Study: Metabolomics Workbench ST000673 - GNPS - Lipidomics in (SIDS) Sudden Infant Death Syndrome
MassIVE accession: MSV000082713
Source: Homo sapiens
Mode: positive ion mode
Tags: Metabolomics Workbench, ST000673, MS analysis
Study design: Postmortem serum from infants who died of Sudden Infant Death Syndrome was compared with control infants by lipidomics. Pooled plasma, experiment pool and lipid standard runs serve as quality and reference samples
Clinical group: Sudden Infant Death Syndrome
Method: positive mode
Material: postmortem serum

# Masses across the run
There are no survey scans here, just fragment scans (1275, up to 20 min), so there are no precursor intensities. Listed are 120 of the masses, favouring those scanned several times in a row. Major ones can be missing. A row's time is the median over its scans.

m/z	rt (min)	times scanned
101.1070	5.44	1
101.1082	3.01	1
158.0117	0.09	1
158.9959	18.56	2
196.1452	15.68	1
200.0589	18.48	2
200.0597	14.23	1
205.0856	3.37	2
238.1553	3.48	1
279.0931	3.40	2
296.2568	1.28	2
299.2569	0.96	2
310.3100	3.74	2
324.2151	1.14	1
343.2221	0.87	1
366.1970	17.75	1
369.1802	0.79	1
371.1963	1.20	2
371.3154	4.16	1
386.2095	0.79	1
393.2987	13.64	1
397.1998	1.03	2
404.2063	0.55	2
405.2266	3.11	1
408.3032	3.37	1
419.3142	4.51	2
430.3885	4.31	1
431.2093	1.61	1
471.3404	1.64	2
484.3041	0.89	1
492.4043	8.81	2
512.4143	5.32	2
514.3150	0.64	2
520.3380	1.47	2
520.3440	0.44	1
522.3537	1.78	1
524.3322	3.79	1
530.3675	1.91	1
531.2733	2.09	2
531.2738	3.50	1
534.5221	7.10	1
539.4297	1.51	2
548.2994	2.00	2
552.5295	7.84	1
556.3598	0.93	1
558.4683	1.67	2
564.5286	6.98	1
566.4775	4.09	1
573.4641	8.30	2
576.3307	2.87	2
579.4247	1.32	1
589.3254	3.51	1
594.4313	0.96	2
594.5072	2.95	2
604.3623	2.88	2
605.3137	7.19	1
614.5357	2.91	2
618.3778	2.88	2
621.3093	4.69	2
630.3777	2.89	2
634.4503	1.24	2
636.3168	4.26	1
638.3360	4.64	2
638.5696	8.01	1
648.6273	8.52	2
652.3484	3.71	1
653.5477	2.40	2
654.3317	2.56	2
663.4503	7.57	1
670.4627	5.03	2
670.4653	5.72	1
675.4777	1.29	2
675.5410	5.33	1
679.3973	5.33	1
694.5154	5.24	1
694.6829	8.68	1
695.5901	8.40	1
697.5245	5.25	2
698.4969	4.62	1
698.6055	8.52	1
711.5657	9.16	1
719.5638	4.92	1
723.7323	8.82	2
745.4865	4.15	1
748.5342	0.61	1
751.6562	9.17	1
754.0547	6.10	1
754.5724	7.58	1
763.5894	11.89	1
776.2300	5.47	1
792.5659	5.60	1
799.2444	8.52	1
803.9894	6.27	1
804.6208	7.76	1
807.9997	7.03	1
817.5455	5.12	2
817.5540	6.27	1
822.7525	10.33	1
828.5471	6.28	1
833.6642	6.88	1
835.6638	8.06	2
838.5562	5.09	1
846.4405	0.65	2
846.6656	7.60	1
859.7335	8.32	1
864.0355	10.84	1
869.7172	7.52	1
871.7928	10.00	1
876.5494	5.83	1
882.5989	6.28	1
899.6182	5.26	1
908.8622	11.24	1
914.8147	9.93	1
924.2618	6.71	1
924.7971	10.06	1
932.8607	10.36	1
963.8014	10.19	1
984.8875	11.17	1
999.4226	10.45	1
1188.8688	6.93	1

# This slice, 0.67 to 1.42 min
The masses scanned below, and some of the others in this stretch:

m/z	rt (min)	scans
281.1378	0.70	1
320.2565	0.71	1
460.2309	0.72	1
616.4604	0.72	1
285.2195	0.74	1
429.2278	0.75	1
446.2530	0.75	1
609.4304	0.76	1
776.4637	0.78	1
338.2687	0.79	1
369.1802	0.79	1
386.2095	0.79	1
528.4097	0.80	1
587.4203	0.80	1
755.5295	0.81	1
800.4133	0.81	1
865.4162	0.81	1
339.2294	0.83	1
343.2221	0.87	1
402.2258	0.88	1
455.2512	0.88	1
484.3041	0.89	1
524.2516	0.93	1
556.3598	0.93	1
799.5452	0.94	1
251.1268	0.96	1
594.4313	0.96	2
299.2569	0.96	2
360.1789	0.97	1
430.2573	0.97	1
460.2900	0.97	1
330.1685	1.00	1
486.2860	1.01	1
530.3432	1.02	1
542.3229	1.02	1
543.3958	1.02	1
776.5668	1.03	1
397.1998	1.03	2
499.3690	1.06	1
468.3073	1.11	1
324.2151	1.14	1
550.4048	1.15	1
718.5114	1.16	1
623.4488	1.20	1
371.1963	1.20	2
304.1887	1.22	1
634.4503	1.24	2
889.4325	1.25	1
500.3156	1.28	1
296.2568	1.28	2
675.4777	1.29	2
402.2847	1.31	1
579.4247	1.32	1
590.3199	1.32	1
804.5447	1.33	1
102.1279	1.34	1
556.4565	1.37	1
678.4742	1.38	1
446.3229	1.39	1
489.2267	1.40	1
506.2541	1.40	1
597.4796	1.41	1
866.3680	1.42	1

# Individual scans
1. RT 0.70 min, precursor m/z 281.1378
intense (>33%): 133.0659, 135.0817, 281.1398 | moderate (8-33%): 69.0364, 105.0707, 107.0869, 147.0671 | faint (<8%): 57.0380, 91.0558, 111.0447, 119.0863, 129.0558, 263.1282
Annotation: Ion formula probably C15H21O5+. This spectrum alone may not be enough to confirm it.

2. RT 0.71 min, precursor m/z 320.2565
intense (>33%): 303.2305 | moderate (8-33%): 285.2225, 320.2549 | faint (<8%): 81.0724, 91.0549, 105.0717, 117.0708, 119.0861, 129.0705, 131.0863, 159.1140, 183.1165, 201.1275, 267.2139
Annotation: Composition C20H34NO2+; not identified further. (p = 1.00).
Fragment ions: 91.0549 C7H7+; 117.0708 C9H9+; 119.0861 C9H11+; 129.0705 C10H9+; 131.0863 C10H11+ (loss of C10H23NO2); 285.2225 C20H29O+ (loss of H2O + NH3); 303.2305 C20H31O2+ (loss of NH3); 320.2549 C20H34NO2+ (precursor)

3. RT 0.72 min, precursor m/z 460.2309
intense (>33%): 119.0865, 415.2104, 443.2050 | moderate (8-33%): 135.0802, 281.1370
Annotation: C25H34NO7+; most likely C25H30O7 as [M+NH4]+. No structure assigned. (p = 0.94).
Fragment ions: 119.0865 C9H11+; 135.0802 C9H11O+; 281.1370 C15H21O5+ (loss of C10H13NO2); 415.2104 C24H31O6+ (loss of CH3NO); 443.2050 C25H31O7+ (loss of NH3)

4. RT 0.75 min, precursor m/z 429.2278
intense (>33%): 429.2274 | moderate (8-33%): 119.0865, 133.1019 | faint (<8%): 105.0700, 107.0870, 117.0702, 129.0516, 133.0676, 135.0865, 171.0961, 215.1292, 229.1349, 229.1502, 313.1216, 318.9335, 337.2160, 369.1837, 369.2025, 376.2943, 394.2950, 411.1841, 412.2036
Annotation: Small ions: 133.1019 C10H13+, 119.0865 C9H11+, 117.0702 C9H9+, 105.0700 C8H9+. Tentative formulas, best first: C26H29N4O2+, score 0.38. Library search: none.

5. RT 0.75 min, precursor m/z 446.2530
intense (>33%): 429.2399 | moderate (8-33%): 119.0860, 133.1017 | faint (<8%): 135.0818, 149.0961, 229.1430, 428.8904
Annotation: Small ions: 133.1017 C10H13+, 119.0860 C9H11+. No formula scored well. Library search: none.

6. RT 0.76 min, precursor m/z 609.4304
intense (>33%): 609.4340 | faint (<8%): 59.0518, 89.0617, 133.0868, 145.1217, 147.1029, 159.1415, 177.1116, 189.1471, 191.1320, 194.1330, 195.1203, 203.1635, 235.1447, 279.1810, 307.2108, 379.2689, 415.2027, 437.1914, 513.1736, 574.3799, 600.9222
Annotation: Small ions: 133.0868 C6H13O3+. Often a marker: 133.0868 (polyethylene glycol unit); isomers are possible. No formula scored well. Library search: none.

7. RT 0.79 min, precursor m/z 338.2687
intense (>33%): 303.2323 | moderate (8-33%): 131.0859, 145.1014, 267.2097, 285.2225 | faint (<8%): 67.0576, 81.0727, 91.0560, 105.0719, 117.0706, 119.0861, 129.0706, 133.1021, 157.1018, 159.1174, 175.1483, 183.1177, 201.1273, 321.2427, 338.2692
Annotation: Composition C20H36NO3+; not identified further. (p = 0.94).
Fragment ions: 117.0706 C9H9+; 119.0861 C9H11+; 129.0706 C10H9+; 131.0859 C10H11+; 133.1021 C10H13+; 145.1014 C11H13+; 157.1018 C12H13+; 159.1174 C12H15+; 175.1483 C13H19+ (loss of C7H17NO3); 183.1177 C14H15+; 267.2097 C20H27+; 285.2225 C20H29O+ (loss of 2 H2O + NH3); 303.2323 C20H31O2+ (loss of H2O + NH3); 321.2427 C20H33O3+ (loss of NH3); 338.2692 C20H36NO3+ (precursor)

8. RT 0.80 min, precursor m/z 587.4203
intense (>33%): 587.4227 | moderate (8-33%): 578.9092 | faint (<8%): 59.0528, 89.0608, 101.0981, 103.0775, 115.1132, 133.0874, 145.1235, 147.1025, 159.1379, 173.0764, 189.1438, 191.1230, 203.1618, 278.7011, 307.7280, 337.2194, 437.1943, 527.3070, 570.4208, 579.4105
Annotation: Small ions: 89.0608 C4H9O2+. Often a marker: 89.0608 (polyethylene glycol unit); isomers are possible. No formula scored well. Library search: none.

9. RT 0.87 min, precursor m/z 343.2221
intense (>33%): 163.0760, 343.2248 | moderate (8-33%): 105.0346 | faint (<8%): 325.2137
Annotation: Ion formula probably C20H32NaO3+. Another ion of the same compound would help confirm this. (p = 0.90).
Fragment ions: 105.0346 C7H5O+; 163.0760 C10H11O2+ (loss of C10H21NaO); 325.2137 C20H30NaO2+ (loss of H2O); 343.2248 C20H32NaO3+ (precursor)

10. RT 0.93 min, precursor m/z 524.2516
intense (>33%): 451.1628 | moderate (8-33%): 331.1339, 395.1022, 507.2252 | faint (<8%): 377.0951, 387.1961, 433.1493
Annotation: Losses from the precursor: NH3 to 507.2252. Tentative formulas, best first: C32H34N3O4+, score 0.34. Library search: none.

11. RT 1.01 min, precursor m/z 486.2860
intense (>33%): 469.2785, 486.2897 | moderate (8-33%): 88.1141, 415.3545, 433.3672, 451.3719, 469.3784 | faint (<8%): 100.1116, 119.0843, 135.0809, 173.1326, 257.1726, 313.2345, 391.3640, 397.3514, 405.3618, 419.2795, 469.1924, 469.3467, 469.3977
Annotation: Small ions: 173.1326 C13H17+, 100.1116 C6H14N+. No formula scored well. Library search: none.

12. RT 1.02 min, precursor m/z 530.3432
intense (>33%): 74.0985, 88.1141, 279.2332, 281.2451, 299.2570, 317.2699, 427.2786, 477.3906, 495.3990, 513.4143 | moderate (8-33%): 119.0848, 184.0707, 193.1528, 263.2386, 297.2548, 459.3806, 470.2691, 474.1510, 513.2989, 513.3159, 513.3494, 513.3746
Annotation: Losses from the precursor: NH3 to 513.3159. No formula scored well. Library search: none.

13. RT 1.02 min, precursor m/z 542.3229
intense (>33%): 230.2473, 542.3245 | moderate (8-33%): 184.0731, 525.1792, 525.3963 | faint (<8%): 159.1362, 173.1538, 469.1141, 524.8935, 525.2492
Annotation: Likely the lipid LPC 20:5 (C28H48NO7P, [M+H]+). (p = 0.73).
Fragment ions: 173.1538 C10H21O2+; 184.0731 C5H15NO4P+; 230.2473 C14H32NO+; 542.3245 C28H49NO7P+ (precursor)

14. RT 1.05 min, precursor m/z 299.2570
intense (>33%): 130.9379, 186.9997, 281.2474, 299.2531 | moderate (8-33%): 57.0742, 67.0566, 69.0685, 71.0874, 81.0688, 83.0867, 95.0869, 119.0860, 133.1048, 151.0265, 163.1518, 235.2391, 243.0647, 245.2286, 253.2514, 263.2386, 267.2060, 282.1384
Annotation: Losses from the precursor: H2O to 281.2474, CH2O2 to 253.2514. No formula scored well. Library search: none.

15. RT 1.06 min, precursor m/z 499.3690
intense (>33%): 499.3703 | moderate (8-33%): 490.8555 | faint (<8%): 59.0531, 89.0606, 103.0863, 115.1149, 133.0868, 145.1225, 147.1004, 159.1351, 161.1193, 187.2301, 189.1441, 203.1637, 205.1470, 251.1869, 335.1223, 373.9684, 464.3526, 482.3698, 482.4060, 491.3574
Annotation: Small ions: 103.0863 C4H11N2O+, 89.0606 C4H9O2+. Often a marker: 89.0606 (polyethylene glycol unit); isomers are possible. No formula scored well. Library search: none.

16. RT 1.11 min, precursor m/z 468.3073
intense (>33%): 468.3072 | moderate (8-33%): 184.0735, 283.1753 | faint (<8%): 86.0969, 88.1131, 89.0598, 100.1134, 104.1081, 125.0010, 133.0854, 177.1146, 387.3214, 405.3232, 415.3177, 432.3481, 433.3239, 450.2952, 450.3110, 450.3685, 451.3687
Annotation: LPC 14:0, C22H46NO7P, [M+H]+; lysophosphatidylcholine by its class-specific fragments.
Fragment ions: 86.0969 C5H12N+; 88.1131 C5H14N+; 89.0598 C4H9O2+; 104.1081 C5H14NO+; 125.0010 C2H6O4P+; 133.0854 C6H13O3+; 184.0735 C5H15NO4P+; 450.2952 C22H45NO6P+ (loss of H2O); 468.3072 C22H47NO7P+ (precursor)

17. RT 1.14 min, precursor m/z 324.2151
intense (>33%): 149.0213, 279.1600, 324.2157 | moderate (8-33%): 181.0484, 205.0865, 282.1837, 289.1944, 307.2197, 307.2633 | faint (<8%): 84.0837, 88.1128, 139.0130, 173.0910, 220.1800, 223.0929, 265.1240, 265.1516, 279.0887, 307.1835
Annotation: Ion formula probably C18H30NO4+. This spectrum alone may not be enough to confirm it.

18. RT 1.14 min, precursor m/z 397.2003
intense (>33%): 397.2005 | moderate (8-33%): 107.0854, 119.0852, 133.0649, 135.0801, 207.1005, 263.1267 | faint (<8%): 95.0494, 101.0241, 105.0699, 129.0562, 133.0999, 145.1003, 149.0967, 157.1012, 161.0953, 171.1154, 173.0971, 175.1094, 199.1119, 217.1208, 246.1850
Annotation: Ion formula probably C24H29O5+. (p = 0.58).
Fragment ions: 95.0494 C6H7O+; 101.0241 C4H5O3+; 105.0699 C8H9+; 107.0854 C8H11+; 119.0852 C9H11+; 133.0649 C9H9O+; 135.0801 C9H11O+; 145.1003 C11H13+; 149.0967 C10H13O+; 157.1012 C12H13+; 161.0953 C11H13O+; 173.0971 C12H13O+; 199.1119 C14H15O+ (loss of C10H14O4); 207.1005 C12H15O3+ (loss of C12H14O2); 217.1208 C14H17O2+ (loss of C10H12O3); 263.1267 C15H19O4+ (loss of C9H10O); 397.2005 C24H29O5+ (precursor)
Possible structures for C24H30O6 [M+H-H2O]+ (probability): Dimethyldibenzylidene sorbitol, Cc1ccc(C2OC3COC(c4ccc(C)c(C)c4)OC3C(C(O)CO)O2)cc1C 0.10; Cc1cc(C)cc(C2OC3COC(c4cc(C)cc(C)c4)OC3C(C(O)CO)O2)c1 0.03; other 0.87

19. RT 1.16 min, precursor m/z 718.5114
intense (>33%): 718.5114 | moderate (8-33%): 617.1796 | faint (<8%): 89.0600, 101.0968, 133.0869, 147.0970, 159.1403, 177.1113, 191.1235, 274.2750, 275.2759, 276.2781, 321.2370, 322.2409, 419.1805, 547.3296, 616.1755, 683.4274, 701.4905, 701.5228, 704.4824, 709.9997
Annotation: Small ions: 101.0968 C6H13O+, 89.0600 C4H9O2+. No formula scored well. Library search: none.

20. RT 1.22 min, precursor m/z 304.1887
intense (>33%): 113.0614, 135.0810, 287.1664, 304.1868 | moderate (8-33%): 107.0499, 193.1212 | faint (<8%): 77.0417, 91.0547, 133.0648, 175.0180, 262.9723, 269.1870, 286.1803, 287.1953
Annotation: Small ions: 135.0810 C9H11O+, 107.0499 C7H7O+, 91.0547 C7H7+. No formula scored well. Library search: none.

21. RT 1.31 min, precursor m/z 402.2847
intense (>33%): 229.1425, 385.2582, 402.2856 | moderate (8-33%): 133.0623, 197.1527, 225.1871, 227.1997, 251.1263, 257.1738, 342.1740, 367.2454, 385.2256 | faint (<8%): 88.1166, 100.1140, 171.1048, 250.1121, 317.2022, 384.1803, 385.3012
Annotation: Losses from the precursor: NH3 to 385.2582. Tentative formulas, best first: C21H40NO6+, score 0.82. If right, neutral C21H36O6, [M+NH4]+. If C21H40NO6+: peaks explained: 385.2582 C21H37O6+, 367.2454 C21H35O5+, 257.1738 C14H25O4+, 229.1425 C12H21O4+, 227.1997 C14H27O2+, 197.1527 C12H21O2+. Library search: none.

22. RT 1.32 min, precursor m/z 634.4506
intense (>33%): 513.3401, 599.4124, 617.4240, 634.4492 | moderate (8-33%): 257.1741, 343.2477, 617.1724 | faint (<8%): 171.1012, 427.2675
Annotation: C33H64NO10+; most likely C33H60O10 as [M+NH4]+. No structure assigned. (p = 0.73).
Fragment ions: 171.1012 C9H15O3+; 257.1741 C14H25O4+; 343.2477 C19H35O5+; 599.4124 C33H59O9+ (loss of H2O + NH3); 617.4240 C33H61O10+ (loss of NH3); 634.4492 C33H64NO10+ (precursor)
Possible structures for C33H60O10 [M+NH4]+ (probability): CC(C)(CO)COC(=O)CCCCCCCC(=O)OCC(C)(C)COC(=O)CCCCCCCC(=O)OCC(C)(C)CO (in silico) 0.17; other 0.83

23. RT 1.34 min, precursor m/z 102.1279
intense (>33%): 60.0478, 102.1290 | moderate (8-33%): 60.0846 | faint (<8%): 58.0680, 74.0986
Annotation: Ion formula probably C6H16N+.

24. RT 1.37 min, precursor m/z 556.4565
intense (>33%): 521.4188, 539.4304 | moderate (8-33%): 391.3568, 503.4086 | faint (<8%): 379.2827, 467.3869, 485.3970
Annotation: Ion formula probably C32H62NO6+. (p = 0.59).
Fragment ions: 391.3568 C26H47O2+ (loss of C6H15NO4); 467.3869 C32H51O2+; 485.3970 C32H53O3+; 503.4086 C32H55O4+ (loss of 2 H2O + NH3); 521.4188 C32H57O5+ (loss of H2O + NH3); 539.4304 C32H59O6+ (loss of NH3)
Possible structures for C32H58O6 [M+NH4]+ (probability): 13,20-dioxodotriacontanedioic acid, O=C(O)CCCCCCCCCCCC(=O)CCCCCCC(=O)CCCCCCCCCCCC(=O)O 0.34; other 0.66

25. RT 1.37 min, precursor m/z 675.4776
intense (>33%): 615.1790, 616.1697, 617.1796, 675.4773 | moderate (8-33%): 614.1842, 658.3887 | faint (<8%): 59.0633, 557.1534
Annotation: Ion formula probably C35H67N2O10+. Another ion of the same compound would help confirm this. Much of the strong signal is not assigned to this ion.

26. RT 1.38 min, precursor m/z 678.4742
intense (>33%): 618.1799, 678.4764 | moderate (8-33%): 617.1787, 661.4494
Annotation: Ion formula probably C35H68NO11+. Much of the strong signal is not assigned to this ion.

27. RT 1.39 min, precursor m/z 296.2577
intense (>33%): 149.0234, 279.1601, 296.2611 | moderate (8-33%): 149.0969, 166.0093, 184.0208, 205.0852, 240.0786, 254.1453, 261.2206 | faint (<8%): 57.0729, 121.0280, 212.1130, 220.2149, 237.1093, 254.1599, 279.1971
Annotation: Losses from the precursor: H2O + NH3 to 261.2206. No formula scored well. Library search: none.

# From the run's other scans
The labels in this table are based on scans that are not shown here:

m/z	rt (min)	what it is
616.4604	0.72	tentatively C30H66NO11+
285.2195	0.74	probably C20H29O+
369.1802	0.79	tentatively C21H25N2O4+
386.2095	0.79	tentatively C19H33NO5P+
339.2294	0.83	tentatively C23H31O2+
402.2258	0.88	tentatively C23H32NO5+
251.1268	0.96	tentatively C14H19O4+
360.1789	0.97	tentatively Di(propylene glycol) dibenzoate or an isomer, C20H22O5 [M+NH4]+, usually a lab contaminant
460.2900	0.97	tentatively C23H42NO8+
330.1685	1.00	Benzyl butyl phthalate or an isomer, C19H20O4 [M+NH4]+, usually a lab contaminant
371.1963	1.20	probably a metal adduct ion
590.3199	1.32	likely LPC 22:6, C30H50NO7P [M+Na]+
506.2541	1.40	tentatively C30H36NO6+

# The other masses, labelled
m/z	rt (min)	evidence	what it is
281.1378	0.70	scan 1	tentatively C15H21O5+
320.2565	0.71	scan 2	C20H34NO2+
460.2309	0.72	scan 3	probably C25H30O7 [M+NH4]+
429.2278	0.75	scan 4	no label
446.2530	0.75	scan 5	no label
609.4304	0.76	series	probably an ethoxylated polymer, in a series with steps of C2H4O
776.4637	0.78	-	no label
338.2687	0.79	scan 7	C20H36NO3+
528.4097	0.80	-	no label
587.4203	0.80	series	probably an ethoxylated polymer, in a series with steps of C2H4O
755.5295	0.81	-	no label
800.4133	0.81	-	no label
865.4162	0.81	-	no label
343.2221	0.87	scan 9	tentatively C20H32NaO3+
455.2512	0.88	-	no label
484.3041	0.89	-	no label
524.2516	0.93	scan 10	no label
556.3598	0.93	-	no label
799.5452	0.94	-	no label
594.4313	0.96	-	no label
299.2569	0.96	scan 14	no label
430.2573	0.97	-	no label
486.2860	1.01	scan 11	no label
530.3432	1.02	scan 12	no label
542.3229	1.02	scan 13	likely LPC 20:5, C28H48NO7P [M+H]+
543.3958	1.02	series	probably an ethoxylated polymer, in a series with steps of C2H4O
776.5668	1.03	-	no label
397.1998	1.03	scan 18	tentatively C24H29O5+
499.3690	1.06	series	probably an ethoxylated polymer, in a series with steps of C2H4O
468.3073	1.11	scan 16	LPC 14:0, C22H46NO7P [M+H]+
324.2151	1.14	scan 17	tentatively C18H30NO4+
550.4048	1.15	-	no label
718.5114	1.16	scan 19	no label
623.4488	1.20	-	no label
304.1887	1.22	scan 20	no label
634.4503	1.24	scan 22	probably C33H60O10 [M+NH4]+
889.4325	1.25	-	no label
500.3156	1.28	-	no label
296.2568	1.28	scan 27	no label
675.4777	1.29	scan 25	tentatively C35H67N2O10+ (the spectrum may be mixed)
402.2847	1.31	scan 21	no label
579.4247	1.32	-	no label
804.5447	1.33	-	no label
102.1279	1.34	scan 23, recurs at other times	tentatively C6H16N+ (perhaps background, or a peak's tail)
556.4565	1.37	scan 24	tentatively C32H62NO6+
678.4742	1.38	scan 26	tentatively C35H68NO11+ (the spectrum may be mixed)
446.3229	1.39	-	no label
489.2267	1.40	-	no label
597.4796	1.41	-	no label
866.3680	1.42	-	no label